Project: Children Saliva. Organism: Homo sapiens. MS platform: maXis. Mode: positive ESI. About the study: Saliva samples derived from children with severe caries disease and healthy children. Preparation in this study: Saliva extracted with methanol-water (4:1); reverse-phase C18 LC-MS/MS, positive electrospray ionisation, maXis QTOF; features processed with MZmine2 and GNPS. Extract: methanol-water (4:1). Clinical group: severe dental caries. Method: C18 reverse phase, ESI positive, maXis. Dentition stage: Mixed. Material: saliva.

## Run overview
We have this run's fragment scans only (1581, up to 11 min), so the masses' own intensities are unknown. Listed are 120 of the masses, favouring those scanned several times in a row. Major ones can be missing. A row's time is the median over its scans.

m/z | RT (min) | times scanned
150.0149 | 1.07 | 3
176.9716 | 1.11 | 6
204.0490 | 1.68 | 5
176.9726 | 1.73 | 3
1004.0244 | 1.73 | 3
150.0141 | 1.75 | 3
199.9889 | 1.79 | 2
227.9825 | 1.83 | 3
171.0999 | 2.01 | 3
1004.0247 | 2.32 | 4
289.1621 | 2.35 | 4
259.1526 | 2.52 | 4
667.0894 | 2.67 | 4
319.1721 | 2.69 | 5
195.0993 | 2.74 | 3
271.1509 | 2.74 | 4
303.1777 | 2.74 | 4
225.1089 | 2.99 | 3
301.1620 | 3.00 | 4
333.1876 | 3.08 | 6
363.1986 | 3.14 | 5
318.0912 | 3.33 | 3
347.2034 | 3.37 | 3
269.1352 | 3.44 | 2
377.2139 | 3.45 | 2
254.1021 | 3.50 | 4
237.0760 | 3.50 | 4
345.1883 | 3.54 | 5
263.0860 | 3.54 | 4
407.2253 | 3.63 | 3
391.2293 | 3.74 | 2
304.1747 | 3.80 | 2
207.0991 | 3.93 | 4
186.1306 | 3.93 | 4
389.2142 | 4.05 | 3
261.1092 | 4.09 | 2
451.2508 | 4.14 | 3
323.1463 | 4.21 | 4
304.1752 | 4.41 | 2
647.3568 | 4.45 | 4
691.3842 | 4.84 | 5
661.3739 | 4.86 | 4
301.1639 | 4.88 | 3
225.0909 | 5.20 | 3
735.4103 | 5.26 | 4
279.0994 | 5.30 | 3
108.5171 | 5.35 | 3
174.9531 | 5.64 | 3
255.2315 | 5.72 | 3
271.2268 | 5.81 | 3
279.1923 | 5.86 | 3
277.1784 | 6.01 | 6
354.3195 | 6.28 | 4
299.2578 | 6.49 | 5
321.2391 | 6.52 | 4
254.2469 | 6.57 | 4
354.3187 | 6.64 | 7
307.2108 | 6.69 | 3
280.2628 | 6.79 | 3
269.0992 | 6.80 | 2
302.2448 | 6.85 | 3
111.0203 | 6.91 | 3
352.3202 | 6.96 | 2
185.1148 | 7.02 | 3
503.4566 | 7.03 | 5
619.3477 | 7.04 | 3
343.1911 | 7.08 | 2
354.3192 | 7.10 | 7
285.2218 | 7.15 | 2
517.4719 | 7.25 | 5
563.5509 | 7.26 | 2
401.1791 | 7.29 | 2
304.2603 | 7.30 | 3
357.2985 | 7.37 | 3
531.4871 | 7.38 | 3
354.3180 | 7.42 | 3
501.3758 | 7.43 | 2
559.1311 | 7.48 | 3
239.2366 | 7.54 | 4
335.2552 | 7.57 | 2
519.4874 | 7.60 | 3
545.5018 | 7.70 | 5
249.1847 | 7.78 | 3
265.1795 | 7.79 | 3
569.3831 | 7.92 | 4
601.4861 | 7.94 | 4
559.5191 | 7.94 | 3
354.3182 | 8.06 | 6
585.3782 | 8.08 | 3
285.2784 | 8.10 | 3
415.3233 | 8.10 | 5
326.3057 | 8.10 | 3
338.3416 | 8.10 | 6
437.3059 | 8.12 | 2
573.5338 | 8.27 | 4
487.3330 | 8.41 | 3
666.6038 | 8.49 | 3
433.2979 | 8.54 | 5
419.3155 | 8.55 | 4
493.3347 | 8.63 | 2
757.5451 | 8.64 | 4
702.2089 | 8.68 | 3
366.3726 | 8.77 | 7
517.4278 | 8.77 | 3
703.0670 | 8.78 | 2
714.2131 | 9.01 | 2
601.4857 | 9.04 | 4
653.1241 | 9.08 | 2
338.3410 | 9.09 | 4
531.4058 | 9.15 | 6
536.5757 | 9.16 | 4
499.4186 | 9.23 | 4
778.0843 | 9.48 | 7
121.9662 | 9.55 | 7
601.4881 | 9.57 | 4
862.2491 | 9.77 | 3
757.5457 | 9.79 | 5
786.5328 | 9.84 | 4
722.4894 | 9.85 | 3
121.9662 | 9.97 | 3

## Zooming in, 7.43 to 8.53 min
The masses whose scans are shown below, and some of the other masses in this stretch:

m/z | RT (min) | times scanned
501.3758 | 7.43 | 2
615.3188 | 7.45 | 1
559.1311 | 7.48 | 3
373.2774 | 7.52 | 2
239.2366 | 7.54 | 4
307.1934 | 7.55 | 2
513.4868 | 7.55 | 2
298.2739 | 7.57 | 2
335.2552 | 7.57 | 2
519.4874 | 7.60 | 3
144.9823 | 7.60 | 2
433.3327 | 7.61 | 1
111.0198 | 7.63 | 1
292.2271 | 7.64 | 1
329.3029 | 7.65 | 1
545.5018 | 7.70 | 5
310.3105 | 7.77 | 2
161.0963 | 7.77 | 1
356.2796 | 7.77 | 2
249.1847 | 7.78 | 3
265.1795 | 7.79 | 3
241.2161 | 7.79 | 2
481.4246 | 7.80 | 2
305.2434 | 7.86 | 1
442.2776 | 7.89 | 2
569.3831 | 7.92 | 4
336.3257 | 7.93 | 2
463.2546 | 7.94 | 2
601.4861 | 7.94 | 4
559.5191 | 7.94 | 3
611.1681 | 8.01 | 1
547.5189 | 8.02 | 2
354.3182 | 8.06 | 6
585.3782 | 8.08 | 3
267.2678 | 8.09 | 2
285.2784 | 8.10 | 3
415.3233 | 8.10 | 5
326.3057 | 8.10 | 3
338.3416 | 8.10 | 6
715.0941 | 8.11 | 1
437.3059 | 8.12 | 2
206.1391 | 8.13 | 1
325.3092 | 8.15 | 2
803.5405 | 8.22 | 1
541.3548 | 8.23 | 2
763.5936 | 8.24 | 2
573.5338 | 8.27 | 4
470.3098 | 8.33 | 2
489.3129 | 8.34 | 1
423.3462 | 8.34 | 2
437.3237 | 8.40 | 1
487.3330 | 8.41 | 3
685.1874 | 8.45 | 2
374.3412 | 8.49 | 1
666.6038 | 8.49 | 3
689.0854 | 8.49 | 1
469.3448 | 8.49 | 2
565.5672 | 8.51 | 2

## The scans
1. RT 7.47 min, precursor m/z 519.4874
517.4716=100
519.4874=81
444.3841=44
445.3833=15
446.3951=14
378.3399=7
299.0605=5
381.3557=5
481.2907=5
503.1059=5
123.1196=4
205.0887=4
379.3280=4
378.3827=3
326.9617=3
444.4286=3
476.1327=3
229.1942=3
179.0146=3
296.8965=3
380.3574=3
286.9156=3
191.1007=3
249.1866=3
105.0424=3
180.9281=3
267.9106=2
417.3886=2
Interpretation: Best ion formula, uncertain: C33H63N2O2+. This scan alone may not settle the call.

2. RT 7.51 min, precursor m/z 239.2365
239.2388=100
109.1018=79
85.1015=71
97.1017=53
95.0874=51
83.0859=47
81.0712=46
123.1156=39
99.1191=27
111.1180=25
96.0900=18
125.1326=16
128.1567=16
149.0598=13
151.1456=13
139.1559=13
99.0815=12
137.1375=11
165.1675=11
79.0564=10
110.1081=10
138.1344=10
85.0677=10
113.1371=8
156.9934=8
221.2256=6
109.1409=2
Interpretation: Tentative formulas, best first: C16H31O+, score 0.86. If C16H31O+: assigned ions: 221.2256 C16H29+, 125.1326 C9H17+, 109.1018 C8H13+, 99.0815 C6H11O+, 97.1017 C7H13+, 85.1015 C6H13+, 83.0859 C6H11+.

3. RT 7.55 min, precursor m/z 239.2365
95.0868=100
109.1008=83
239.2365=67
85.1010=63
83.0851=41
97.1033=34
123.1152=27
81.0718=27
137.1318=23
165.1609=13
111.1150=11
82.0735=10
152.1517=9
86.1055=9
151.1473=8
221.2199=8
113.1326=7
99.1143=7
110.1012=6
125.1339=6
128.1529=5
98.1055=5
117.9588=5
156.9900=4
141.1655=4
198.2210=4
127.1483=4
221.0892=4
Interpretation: Ion formula C16H31O+; adduct and structure open. This scan alone may not settle the call.

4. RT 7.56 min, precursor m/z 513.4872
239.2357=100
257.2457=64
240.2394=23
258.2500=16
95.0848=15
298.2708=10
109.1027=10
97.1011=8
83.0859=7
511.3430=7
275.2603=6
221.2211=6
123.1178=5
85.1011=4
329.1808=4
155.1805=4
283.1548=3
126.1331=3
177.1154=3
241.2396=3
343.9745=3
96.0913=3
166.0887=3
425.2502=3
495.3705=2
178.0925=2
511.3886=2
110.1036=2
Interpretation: Ion formula C32H65O4+; adduct and structure open. This scan alone may not settle the call. Confidence 0.98.
Peak formulas, by exact mass:
- m/z 83.0859 C6H11+
- m/z 85.1011 C6H13+
- m/z 95.0848 C7H11+
- m/z 97.1011 C7H13+
- m/z 123.1178 C9H15+
- m/z 239.2357 C16H31O+
- m/z 257.2457 C16H33O2+

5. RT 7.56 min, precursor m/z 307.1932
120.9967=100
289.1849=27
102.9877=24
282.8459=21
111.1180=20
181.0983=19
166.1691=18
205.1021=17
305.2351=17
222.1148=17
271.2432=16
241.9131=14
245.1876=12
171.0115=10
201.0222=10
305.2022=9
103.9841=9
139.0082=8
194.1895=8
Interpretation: Ion formula C15H31O4S+; adduct and structure open. This scan alone may not settle the call. Some main peaks are unassigned, so the spectrum may be mixed.

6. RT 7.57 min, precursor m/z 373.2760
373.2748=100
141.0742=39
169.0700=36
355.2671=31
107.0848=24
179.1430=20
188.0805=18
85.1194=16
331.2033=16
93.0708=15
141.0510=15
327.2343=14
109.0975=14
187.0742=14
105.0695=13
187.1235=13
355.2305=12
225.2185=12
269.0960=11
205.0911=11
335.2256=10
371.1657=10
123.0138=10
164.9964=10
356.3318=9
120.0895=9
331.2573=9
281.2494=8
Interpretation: Neutral losses: C2H6O to 327.2343. Low-mass fragments fit 107.0848 C8H11+, 105.0695 C8H9+, 93.0708 C7H9+.

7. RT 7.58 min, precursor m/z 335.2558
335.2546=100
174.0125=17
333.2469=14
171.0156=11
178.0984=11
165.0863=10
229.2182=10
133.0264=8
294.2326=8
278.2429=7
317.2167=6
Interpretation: Ion formula C19H36NaO3+; adduct and structure open. Another ion of the same compound would help confirm this.

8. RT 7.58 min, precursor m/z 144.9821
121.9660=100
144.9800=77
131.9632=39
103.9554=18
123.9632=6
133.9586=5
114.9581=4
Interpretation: Reads as inorganic or metal-containing ion. Confidence 0.80.

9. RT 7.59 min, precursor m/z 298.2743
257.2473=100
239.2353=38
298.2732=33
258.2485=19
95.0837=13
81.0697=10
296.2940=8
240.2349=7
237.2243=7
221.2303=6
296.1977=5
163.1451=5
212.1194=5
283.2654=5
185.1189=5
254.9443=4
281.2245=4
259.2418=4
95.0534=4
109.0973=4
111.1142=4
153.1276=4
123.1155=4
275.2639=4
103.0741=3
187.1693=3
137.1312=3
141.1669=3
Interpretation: Ion formula C18H36NO2+; adduct and structure open. This scan alone may not settle the call. Confidence 0.93.
Peak formulas, by exact mass:
- m/z 81.0697 C6H9+
- m/z 239.2353 C16H31O+ (C2H5NO lost)
- m/z 257.2473 C16H33O2+ (C2H3N lost)
- m/z 298.2732 precursor

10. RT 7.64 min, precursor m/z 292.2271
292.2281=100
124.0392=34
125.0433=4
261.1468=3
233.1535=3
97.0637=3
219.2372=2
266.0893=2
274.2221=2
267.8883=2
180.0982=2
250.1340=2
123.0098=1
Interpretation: C18H30NO2+; most likely C18H29NO2 as [M+H]+. No structure assigned. Confidence 0.72.
Peak formulas, by exact mass:
- m/z 97.0637 C6H9O+
- m/z 124.0392 C6H6NO2+
- m/z 233.1535 C15H21O2+ (C3H9N lost)
- m/z 292.2281 precursor

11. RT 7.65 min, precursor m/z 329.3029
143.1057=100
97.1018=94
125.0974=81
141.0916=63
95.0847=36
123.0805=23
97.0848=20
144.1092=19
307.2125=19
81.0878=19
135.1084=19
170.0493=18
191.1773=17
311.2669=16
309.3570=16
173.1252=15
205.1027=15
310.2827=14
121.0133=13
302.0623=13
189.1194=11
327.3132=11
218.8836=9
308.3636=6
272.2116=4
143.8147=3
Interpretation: Low-mass fragments fit 97.1018 C7H13+.

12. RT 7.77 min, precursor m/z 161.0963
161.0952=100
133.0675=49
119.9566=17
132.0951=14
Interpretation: C11H13O+; most likely C11H12O as [M+H]+. No structure assigned.

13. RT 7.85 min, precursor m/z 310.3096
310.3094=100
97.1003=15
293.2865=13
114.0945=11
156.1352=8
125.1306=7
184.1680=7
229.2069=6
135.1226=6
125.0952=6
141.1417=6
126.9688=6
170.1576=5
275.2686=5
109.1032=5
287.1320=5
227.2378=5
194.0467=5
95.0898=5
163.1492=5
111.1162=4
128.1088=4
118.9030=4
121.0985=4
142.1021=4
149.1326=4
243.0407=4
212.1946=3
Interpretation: Best ion formula, uncertain: C20H40NO+.

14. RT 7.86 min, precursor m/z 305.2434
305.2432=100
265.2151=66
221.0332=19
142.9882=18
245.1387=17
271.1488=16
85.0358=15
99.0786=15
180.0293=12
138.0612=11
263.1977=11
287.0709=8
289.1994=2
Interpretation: Best ion formula, uncertain: C18H34NaO2+. Another ion of the same compound would help confirm this.

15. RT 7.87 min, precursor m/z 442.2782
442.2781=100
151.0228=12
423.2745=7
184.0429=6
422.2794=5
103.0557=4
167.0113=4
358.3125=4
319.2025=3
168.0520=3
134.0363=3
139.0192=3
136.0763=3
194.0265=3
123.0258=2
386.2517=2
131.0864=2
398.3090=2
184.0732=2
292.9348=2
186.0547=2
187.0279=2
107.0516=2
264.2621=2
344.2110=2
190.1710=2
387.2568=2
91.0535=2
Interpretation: Low-mass fragments fit 136.0763 C8H10NO+, 131.0864 C10H11+, 91.0535 C7H7+. Often a marker: 136.0763 (tyrosine immonium), 91.0535 (benzyl or tropylium); isomers are possible.

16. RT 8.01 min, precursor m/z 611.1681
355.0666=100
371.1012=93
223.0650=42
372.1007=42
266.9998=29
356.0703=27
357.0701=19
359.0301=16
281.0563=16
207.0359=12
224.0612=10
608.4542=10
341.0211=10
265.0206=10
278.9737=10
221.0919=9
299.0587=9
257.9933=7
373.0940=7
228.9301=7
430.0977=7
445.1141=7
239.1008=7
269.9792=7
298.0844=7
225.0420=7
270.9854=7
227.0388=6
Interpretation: Reads as siloxane background ion. Confidence 0.95.

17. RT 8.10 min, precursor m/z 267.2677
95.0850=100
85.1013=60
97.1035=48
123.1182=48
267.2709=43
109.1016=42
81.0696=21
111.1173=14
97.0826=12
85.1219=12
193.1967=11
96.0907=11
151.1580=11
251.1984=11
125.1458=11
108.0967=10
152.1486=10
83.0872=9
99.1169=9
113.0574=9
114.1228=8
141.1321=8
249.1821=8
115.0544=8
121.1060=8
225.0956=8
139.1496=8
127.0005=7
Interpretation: C18H35O+; most likely C18H34O as [M+H]+. No structure assigned. This scan alone may not settle the call. Confidence 0.75.
Peak formulas, by exact mass:
- m/z 81.0696 C6H9+
- m/z 85.1013 C6H13+
- m/z 95.0850 C7H11+
- m/z 99.1169 C7H15+
- m/z 109.1016 C8H13+
- m/z 111.1173 C8H15+
- m/z 267.2709 precursor

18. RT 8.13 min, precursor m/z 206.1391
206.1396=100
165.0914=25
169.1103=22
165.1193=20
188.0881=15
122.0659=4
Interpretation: Best ion formula, uncertain: C9H20NO4+.

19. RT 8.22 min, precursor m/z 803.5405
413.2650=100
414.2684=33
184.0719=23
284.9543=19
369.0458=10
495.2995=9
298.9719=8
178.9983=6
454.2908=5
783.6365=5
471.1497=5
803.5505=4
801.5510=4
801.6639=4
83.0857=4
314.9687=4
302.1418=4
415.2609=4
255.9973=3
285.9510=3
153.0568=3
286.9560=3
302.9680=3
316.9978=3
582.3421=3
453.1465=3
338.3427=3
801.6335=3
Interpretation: Best ion formula, uncertain: C48H76NaO8+. This scan alone may not settle the call. Confidence 0.80.
Peak formulas, by exact mass:
- m/z 413.2650 C24H38NaO4+
- m/z 803.5505 precursor

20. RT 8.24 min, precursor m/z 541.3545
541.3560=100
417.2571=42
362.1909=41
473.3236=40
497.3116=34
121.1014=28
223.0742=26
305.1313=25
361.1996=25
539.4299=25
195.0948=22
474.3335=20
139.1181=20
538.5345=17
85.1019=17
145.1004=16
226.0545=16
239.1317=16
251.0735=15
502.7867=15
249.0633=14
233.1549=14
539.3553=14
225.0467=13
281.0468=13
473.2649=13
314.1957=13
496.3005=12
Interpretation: Low-mass fragments fit 145.1004 C11H13+, 121.1014 C9H13+, 85.1019 C6H13+.

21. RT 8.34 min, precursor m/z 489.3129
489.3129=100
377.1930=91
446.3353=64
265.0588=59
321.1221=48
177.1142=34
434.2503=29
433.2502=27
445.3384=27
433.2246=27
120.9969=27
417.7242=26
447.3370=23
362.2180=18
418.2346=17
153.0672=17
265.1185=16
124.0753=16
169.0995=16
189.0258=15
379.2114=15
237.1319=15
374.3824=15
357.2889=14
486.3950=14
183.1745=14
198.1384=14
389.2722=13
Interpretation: Best ion formula, uncertain: C29H46O4P+. This scan alone may not settle the call. Some main peaks are unassigned, so the spectrum may be mixed.

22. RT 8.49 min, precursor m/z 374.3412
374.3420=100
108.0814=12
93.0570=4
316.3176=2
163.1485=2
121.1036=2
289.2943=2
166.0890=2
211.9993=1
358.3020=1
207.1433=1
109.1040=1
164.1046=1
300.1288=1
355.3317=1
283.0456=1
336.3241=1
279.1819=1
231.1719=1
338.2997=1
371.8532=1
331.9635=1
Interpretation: C25H44NO+; most likely C25H43NO as [M+H]+. No structure assigned. Confidence 0.72.
Peak formulas, by exact mass:
- m/z 93.0570 C6H7N+•
- m/z 108.0814 C7H10N+
- m/z 163.1485 C12H19+
- m/z 336.3241 C22H42NO+ (C3H2 lost)
- m/z 374.3420 precursor
Structure candidates for C25H43NO [M+H]+, most likely first:
- 35% N-(4-methylphenyl)octadecanamide, CCCCCCCCCCCCCCCCCC(=O)Nc1ccc(C)cc1
- 5% N-methyl-N-phenyloctadecanamide, CCCCCCCCCCCCCCCCCC(=O)N(C)c1ccccc1
- 60% other

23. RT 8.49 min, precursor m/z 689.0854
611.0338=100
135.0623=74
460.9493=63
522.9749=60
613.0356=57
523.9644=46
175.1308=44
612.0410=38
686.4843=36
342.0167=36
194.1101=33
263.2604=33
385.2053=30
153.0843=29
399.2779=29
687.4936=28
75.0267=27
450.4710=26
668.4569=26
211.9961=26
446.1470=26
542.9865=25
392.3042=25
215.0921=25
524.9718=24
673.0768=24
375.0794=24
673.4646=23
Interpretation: Neutral losses: C6H6 to 611.0338.

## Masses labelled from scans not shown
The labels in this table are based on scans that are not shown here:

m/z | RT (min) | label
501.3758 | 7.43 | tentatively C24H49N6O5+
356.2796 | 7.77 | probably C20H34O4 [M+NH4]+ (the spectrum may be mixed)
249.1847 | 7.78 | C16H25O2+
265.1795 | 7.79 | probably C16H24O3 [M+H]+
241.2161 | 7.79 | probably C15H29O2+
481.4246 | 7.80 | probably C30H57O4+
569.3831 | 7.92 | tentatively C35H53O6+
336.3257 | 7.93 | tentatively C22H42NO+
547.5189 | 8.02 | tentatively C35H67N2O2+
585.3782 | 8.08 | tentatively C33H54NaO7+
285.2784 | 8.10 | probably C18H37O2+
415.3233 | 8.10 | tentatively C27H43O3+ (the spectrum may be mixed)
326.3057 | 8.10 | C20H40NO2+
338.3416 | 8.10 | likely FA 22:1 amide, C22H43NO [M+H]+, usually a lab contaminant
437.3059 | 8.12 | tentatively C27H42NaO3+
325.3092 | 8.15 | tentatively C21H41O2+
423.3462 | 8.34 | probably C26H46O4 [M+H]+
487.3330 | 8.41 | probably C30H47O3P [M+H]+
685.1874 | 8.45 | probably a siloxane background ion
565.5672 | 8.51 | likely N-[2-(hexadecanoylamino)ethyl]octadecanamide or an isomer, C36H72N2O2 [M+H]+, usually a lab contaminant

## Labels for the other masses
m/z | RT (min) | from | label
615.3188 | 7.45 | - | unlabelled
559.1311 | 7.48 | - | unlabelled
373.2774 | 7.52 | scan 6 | unlabelled
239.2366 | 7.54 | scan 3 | probably C16H31O+
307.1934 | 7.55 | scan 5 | probably C15H31O4S+ (the spectrum may be mixed)
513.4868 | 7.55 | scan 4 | probably C32H65O4+
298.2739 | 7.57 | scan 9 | probably C18H36NO2+
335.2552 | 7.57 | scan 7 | probably C19H36NaO3+
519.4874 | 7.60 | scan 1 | tentatively C33H63N2O2+
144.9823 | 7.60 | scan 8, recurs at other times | probably an inorganic or metal-containing ion (perhaps background, or a peak's tail)
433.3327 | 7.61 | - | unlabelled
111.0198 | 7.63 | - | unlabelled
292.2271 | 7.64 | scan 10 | probably C18H29NO2 [M+H]+
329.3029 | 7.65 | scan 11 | unlabelled
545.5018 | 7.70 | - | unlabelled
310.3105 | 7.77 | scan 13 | tentatively C20H40NO+
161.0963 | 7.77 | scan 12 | probably C11H12O [M+H]+
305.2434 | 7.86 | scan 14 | tentatively C18H34NaO2+
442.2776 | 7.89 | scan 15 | unlabelled
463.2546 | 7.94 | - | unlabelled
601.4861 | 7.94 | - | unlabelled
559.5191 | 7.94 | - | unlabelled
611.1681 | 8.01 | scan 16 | probably a siloxane background ion
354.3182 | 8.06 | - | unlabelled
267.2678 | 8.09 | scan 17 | probably C18H34O [M+H]+
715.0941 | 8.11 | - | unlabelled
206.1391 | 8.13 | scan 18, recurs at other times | tentatively C9H20NO4+ (perhaps background, or a peak's tail)
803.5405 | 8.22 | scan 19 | tentatively C48H76NaO8+
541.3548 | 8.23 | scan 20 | unlabelled
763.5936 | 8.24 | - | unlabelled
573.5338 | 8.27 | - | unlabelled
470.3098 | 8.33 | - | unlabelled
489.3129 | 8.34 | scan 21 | tentatively C29H46O4P+ (the spectrum may be mixed)
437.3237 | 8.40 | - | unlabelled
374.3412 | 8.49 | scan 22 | probably C25H43NO [M+H]+
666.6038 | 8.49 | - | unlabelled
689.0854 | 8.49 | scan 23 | unlabelled
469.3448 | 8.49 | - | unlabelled